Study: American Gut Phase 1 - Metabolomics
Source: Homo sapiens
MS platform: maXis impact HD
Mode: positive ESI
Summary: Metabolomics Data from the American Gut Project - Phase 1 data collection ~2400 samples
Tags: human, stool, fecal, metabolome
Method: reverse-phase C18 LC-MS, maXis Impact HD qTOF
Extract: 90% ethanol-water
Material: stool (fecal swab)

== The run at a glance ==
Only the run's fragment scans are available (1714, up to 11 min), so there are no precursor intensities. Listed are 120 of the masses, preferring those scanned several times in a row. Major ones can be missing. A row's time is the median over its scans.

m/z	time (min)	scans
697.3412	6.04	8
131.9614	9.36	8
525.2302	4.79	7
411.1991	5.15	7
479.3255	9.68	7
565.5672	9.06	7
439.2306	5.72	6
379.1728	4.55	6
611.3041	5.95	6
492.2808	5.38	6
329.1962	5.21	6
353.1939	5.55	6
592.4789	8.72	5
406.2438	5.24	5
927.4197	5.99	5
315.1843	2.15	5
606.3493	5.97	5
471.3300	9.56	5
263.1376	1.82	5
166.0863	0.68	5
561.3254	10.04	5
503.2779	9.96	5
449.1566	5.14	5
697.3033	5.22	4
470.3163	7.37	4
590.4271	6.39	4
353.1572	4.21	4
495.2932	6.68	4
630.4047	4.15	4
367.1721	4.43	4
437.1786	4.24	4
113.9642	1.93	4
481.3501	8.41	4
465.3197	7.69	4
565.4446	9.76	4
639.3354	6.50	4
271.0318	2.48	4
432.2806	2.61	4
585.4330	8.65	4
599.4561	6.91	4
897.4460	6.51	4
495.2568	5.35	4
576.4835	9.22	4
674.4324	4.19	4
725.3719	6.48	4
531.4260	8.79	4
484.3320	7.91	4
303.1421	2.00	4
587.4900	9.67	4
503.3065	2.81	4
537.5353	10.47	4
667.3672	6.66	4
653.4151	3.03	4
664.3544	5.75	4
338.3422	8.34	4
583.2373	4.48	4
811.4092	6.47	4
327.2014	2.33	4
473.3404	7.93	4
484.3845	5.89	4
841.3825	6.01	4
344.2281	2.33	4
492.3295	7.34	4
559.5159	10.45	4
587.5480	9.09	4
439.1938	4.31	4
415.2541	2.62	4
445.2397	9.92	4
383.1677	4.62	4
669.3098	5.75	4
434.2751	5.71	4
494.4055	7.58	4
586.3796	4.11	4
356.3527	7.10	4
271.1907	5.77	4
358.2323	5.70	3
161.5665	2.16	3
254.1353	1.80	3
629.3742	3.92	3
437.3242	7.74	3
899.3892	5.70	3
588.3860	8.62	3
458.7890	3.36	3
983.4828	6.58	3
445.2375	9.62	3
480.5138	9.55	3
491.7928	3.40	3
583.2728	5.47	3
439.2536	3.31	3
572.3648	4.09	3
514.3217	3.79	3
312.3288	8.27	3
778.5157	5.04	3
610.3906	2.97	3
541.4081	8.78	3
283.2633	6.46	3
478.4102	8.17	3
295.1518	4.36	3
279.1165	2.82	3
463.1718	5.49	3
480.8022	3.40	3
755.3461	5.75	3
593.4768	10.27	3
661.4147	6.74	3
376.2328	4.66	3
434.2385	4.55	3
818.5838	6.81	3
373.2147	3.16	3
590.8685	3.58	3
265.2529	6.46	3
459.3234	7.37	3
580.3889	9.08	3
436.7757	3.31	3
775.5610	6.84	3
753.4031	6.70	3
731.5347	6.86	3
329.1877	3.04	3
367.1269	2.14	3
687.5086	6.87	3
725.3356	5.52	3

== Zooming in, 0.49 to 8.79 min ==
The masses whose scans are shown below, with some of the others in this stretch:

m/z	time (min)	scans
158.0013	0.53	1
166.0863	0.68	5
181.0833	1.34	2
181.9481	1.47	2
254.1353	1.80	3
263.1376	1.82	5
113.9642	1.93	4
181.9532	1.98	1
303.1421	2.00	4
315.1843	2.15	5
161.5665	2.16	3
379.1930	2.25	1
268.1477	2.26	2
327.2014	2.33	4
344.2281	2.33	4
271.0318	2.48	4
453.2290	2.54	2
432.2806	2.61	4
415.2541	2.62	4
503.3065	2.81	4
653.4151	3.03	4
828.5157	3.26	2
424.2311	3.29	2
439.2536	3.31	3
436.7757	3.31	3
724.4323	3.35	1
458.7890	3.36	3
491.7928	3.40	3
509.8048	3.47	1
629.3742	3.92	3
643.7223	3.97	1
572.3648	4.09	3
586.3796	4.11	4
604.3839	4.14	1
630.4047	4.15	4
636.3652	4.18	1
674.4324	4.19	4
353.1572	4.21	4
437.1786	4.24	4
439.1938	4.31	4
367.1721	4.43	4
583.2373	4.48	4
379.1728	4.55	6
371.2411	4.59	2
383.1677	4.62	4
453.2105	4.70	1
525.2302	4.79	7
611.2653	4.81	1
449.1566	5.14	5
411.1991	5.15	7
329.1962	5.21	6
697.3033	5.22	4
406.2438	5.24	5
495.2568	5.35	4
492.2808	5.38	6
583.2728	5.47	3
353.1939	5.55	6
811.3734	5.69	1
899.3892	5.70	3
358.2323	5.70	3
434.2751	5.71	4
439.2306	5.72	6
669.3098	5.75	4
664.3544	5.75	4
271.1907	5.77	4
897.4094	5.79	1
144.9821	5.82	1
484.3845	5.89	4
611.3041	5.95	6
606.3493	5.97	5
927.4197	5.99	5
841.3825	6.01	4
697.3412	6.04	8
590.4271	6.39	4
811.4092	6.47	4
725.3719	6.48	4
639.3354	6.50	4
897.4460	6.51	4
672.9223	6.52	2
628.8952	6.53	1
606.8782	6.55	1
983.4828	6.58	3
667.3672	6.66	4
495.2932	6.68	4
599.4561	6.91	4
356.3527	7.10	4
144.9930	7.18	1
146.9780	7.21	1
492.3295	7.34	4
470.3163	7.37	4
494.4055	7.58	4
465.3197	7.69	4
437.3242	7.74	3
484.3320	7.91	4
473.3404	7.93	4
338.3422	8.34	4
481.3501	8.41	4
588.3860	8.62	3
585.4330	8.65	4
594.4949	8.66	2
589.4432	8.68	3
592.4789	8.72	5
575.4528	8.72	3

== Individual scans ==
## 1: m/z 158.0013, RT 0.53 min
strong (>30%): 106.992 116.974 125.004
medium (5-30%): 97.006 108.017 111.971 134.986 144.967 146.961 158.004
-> Not annotated.

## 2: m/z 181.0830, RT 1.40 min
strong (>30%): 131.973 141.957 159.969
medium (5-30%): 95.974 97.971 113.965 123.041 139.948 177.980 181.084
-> Likely inorganic or metal-containing ion.

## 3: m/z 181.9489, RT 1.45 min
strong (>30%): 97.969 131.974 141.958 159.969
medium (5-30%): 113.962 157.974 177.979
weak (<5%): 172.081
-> Likely inorganic or metal-containing ion.

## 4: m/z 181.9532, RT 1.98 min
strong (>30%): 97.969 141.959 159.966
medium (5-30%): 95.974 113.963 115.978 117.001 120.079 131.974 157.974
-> Likely inorganic or metal-containing ion.

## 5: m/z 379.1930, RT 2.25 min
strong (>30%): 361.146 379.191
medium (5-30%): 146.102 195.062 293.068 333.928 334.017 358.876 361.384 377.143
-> Ion formula probably C15H32NaO9+. This ion alone may not settle the call.

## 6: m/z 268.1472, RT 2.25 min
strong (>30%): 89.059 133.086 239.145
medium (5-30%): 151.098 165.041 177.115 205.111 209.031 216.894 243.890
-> Unassigned.

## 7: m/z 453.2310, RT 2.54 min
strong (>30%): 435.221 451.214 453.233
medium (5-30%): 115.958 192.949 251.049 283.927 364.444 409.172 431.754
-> Ion formula probably C19H34N4NaO7+. This ion alone may not settle the call.

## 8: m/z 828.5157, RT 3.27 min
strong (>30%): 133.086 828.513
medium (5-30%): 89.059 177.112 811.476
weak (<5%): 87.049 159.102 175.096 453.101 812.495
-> Likely OCCOCCOCCOCCOCCOCCOCCOCCOCCOCCOCCOCCOCCOCCOCCOCCOCCOCCO (C36H74O19, [M+NH4]+).
Structure candidates for C36H74O19 [M+NH4]+, most likely first: OCCOCCOCCOCCOCCOCCOCCOCCOCCOCCOCCOCCOCCOCCOCCOCCOCCOCCO: 71% | none of these: 29%
Fragment ions: 89.059 C4H9O2+ (piece *CCOCCO) | 159.102 C8H15O3+ | 175.096 C8H15O4+ | 828.513 precursor

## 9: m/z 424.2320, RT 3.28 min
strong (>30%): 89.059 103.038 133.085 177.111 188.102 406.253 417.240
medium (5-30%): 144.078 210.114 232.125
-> Ion formula probably C22H34NO7+. A better scan would help confirm this.

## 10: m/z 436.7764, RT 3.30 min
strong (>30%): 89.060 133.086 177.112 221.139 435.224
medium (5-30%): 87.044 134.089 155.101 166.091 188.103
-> Small ions: 89.060 C4H9O2+, 87.044 C4H7O2+. Commonly read as 89.060 (polyethylene glycol unit), though other structures fit.

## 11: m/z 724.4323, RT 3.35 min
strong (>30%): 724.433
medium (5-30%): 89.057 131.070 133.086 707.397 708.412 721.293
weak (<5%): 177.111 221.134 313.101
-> Ion formula probably C31H66NO17+. A better scan would help confirm this.

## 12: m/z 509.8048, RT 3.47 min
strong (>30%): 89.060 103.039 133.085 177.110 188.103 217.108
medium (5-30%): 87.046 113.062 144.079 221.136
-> Small ions: 103.039 C4H7O3+, 89.060 C4H9O2+. Commonly read as 89.060 (polyethylene glycol unit), though other structures fit.

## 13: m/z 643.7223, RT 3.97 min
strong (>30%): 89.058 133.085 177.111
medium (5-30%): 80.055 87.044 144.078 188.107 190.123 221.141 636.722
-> Small ions: 87.044 C4H7O2+.

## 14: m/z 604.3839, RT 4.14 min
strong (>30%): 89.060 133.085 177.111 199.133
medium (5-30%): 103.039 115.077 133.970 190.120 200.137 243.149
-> Small ions: 103.039 C4H7O3+, 89.060 C4H9O2+. Commonly read as 89.060 (polyethylene glycol unit), though other structures fit.

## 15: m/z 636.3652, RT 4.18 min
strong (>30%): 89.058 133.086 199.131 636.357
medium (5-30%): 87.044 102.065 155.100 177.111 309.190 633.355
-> Small ions: 102.065 C3H8N3O+, 87.044 C4H7O2+.

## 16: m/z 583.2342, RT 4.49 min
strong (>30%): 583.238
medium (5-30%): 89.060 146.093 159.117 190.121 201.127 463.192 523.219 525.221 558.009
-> Ion formula probably C26H40NaO13+. A better scan would help confirm this.
Fragment ions: 89.060 C4H9O2+ | 159.117 C12H15+ | 201.127 C14H17O+ | 463.192 C22H32NaO9+ | 523.219 C26H35O11+ | 583.238 precursor

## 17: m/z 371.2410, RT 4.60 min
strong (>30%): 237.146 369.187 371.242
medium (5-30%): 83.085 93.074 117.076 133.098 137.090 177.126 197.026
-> Small ions: 83.085 C6H11+.

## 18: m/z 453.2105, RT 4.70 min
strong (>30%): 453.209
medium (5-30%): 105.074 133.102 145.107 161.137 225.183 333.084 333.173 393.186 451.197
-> Ion formula probably C21H34NaO9+. A better scan would help confirm this.

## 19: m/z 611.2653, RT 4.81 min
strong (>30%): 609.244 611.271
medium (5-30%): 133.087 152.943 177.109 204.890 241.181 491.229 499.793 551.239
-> No confident match or formula.

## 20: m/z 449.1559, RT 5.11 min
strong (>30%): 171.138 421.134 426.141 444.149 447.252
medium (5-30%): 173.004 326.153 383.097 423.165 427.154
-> Small ions: 171.138 C10H19O2+.

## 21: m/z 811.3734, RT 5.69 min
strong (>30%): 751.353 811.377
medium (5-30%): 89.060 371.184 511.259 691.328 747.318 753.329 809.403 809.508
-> Losses from the precursor: C2H4O2 to 751.353. Small ions: 89.060 C4H9O2+. Commonly read as 89.060 (polyethylene glycol unit), though other structures fit.

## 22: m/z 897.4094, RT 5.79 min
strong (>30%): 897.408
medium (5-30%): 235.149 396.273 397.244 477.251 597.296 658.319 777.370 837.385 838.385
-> Losses from the precursor: C2H4O2 to 837.385.

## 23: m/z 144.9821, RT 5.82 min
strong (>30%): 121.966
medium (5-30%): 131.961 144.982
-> Likely inorganic or metal-containing ion.

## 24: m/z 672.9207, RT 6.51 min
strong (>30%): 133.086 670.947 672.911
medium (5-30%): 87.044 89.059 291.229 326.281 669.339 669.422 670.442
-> Small ions: 89.059 C4H9O2+, 87.044 C4H7O2+. Commonly read as 89.059 (polyethylene glycol unit), though other structures fit.

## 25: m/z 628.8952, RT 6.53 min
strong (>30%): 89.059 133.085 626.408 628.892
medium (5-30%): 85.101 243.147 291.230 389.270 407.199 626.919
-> Small ions: 89.059 C4H9O2+, 85.101 C6H13+. Commonly read as 89.059 (polyethylene glycol unit), though other structures fit.

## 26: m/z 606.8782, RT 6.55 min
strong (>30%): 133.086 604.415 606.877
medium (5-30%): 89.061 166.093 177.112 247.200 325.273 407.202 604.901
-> No annotation.

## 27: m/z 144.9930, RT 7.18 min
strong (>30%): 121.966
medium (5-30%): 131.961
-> Likely inorganic or metal-containing ion.

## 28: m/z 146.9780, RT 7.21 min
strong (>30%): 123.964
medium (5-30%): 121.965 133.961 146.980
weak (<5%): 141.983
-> Likely inorganic or metal-containing ion.

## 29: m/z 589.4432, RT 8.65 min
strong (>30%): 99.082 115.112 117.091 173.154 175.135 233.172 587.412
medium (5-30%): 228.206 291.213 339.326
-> Ion formula probably C36H61O6+. A better scan would help confirm this.

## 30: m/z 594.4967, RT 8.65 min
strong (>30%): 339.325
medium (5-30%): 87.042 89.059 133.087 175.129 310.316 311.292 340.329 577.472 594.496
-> Likely formula C32H64O8 ([M+NH4]+, ion C32H68NO8+). Much of the strong signal is not assigned to this ion.

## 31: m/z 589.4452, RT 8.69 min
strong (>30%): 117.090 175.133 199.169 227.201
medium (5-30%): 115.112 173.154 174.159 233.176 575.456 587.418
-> Ion formula probably C36H61O6+. A better scan would help confirm this.
Fragment ions: 115.112 C7H15O+ | 117.090 C6H13O2+ | 173.154 C10H21O2+ | 175.133 C9H19O3+ | 199.169 C12H23O2+ | 227.201 C14H27O2+ | 233.176 C12H25O4+

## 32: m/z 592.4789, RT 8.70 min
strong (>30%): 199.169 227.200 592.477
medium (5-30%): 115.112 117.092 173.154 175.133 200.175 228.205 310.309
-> Ion formula probably C32H66NO8+. This ion alone may not settle the call.
Fragment ions: 115.112 C7H15O+ | 117.092 C6H13O2+ | 173.154 C10H21O2+ | 175.133 C9H19O3+ | 199.169 C12H23O2+ | 227.200 C14H27O2+ | 310.309 C20H40NO+ | 592.477 precursor

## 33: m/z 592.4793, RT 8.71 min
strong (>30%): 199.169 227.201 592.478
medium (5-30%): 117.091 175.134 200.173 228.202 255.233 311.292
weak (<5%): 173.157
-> Ion formula probably C32H66NO8+. This ion alone may not settle the call.
Fragment ions: 117.091 C6H13O2+ | 199.169 C12H23O2+ | 227.201 C14H27O2+ | 255.233 C16H31O2+ | 311.292 C20H39O2+ | 592.478 precursor

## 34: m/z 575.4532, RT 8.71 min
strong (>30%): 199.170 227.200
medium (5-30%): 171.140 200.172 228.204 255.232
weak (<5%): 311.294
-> Likely CCCCCCCCCCCC(=O)OCCOCCOCCOCCOCCOC(=O)CCCCCCCCC or a close isomer (C32H62O8, [M+H]+). Class: Glycerolipids.
Fragment ions: 199.170 C12H23O2+ | 227.200 C14H27O2+ | 255.232 C16H31O2+ | 311.294 C20H39O2+

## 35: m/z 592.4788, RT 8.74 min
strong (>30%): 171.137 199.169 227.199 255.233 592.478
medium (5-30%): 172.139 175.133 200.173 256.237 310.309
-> Comes out with scan 34, and the two masses fit one molecule, C32H62O8, as [M+H]+ there and [M+NH4]+ here. That would make the ion C32H66NO8+.

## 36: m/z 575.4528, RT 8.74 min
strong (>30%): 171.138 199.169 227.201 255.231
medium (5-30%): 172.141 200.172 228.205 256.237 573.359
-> Ion formula probably C32H63O8+.
Structure candidates for C32H62O8 [M+H]+, most likely first: CCCCCCCCCCCCCC(=O)OCCOCCOCCOCCOCCOC(=O)CCCCCCC (in silico): 16% | none of these: 84%
Fragment ions: 171.138 C10H19O2+ | 199.169 C12H23O2+ | 227.201 C14H27O2+ | 255.231 C16H31O2+

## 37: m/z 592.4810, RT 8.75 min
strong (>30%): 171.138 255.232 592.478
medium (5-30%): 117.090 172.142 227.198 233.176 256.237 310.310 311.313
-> Comes out with scan 34, and together they fit one molecule, C32H62O8, as [M+H]+ there and [M+NH4]+ here. The ion is then C32H66NO8+.
Fragment ions: 117.090 C6H13O2+ | 171.138 C10H19O2+ | 233.176 C15H23NO+• | 255.232 C16H31O2+ | 310.310 C20H40NO+ | 592.478 precursor

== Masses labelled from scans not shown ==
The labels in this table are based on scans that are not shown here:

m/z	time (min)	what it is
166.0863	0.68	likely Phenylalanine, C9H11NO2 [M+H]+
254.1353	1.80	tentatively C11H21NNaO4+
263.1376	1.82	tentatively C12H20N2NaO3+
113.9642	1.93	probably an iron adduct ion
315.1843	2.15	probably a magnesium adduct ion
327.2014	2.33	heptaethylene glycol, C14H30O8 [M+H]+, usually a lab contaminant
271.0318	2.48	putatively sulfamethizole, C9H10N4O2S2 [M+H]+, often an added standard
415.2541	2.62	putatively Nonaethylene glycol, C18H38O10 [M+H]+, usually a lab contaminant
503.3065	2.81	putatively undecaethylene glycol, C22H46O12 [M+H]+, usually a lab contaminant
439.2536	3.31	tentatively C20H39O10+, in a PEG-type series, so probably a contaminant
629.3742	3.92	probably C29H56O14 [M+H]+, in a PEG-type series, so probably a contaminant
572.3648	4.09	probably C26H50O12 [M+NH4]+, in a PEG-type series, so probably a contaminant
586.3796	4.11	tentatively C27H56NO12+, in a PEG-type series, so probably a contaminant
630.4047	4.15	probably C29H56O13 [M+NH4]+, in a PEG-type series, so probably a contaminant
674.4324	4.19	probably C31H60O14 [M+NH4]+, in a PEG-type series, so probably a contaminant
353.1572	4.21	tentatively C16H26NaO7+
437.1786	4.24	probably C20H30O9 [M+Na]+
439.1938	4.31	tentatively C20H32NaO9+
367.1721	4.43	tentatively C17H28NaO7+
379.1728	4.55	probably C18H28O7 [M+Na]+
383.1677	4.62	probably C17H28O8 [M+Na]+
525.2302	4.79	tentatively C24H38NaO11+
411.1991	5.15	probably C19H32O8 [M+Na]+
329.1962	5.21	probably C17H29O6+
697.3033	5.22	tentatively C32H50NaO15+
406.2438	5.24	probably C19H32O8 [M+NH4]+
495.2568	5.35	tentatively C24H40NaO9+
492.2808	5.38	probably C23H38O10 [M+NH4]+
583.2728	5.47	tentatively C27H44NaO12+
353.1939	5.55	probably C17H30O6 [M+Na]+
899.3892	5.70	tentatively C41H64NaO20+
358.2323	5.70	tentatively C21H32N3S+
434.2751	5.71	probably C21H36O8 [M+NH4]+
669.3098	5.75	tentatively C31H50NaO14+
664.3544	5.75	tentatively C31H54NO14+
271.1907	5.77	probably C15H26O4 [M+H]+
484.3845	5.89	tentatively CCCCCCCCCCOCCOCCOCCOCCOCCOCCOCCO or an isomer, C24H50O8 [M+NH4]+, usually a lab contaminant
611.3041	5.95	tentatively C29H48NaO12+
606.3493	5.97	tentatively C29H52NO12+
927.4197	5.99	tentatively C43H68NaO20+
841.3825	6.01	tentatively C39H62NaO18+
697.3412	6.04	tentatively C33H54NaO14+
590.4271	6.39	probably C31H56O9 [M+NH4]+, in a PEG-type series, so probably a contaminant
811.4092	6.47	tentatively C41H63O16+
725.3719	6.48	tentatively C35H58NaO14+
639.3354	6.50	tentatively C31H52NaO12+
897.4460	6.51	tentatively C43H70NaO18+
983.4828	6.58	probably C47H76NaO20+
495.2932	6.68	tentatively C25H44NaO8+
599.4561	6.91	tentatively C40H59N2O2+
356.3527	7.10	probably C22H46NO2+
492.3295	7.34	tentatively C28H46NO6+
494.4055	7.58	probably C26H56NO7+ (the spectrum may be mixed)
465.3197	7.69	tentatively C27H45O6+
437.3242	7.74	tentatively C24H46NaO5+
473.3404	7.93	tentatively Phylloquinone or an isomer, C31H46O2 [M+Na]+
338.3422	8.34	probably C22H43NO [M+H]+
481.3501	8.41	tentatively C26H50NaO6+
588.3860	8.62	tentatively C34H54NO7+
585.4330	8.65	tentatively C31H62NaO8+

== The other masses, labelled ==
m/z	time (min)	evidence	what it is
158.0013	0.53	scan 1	unassigned
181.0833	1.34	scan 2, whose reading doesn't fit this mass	unassigned
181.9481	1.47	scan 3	probably an inorganic or metal-containing ion
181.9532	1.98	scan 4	probably an inorganic or metal-containing ion
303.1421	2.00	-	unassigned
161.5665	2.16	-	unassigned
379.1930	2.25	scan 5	tentatively C15H32NaO9+
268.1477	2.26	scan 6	unassigned
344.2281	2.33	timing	probably [M+NH4]+ of the molecule that gives 327.2014 (heptaethylene glycol), usually a lab contaminant
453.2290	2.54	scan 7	tentatively C19H34N4NaO7+
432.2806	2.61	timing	probably [M+NH4]+ of the molecule that gives 415.2541 (putatively Nonaethylene glycol), usually a lab contaminant
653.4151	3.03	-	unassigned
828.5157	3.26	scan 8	likely OCCOCCOCCOCCOCCOCCOCCOCCOCCOCCOCCOCCOCCOCCOCCOCCOCCOCCO, C36H74O19 [M+NH4]+, usually a lab contaminant
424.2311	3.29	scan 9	tentatively C22H34NO7+
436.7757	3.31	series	likely a PEG-type polymer or detergent, in a series with steps of C2H4O
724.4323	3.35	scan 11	tentatively C31H66NO17+
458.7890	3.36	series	likely a PEG-type polymer or detergent, in a series with steps of C2H4O
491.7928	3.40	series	likely a PEG-type polymer or detergent, in a series with steps of C2H4O
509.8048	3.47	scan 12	unassigned
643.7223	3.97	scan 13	unassigned
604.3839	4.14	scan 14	unassigned
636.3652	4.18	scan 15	unassigned
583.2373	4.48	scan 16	tentatively C26H40NaO13+
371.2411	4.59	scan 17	unassigned
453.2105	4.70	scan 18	tentatively C21H34NaO9+
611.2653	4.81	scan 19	unassigned
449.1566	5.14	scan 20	unassigned
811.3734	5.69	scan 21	unassigned
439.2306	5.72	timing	probably [M+Na]+ of the molecule that gives 434.2751 (C21H36O8)
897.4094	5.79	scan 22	unassigned
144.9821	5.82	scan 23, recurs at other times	probably an inorganic or metal-containing ion (perhaps background, or a peak's tail)
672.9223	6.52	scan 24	unassigned
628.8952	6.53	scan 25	unassigned
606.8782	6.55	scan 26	unassigned
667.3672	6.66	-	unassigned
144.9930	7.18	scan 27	probably an inorganic or metal-containing ion
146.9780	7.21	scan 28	probably an inorganic or metal-containing ion
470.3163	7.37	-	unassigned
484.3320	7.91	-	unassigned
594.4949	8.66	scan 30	probably C32H64O8 [M+NH4]+ (the spectrum may be mixed)
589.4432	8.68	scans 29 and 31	tentatively C36H61O6+
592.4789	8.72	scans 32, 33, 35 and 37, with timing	probably [M+NH4]+ of the molecule that gives 575.4528 (C32H62O8), usually a lab contaminant
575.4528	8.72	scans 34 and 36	likely CCCCCCCCCCCC(=O)OCCOCCOCCOCCOCCOC(=O)CCCCCCCCC or an isomer, C32H62O8 [M+H]+, usually a lab contaminant

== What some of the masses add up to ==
- At 2.33 min, 2 masses probably come from one molecule, heptaethylene glycol (C14H30O8), usually a lab contaminant: 327.2014 [M+H]+ and 344.2281 [M+NH4]+.
- At 2.62 min, 2 masses probably come from one molecule, putatively Nonaethylene glycol (C18H38O10), usually a lab contaminant: 415.2541 [M+H]+ and 432.2806 [M+NH4]+.
- At 5.71 min, 2 masses probably come from one molecule, C21H36O8: 434.2751 [M+NH4]+ and 439.2306 [M+Na]+.
- At 8.72 min, 2 masses probably come from one molecule, likely CCCCCCCCCCCC(=O)OCCOCCOCCOCCOCCOC(=O)CCCCCCCCC or an isomer (C32H62O8), usually a lab contaminant: 575.4528 [M+H]+ and 592.4789 [M+NH4]+.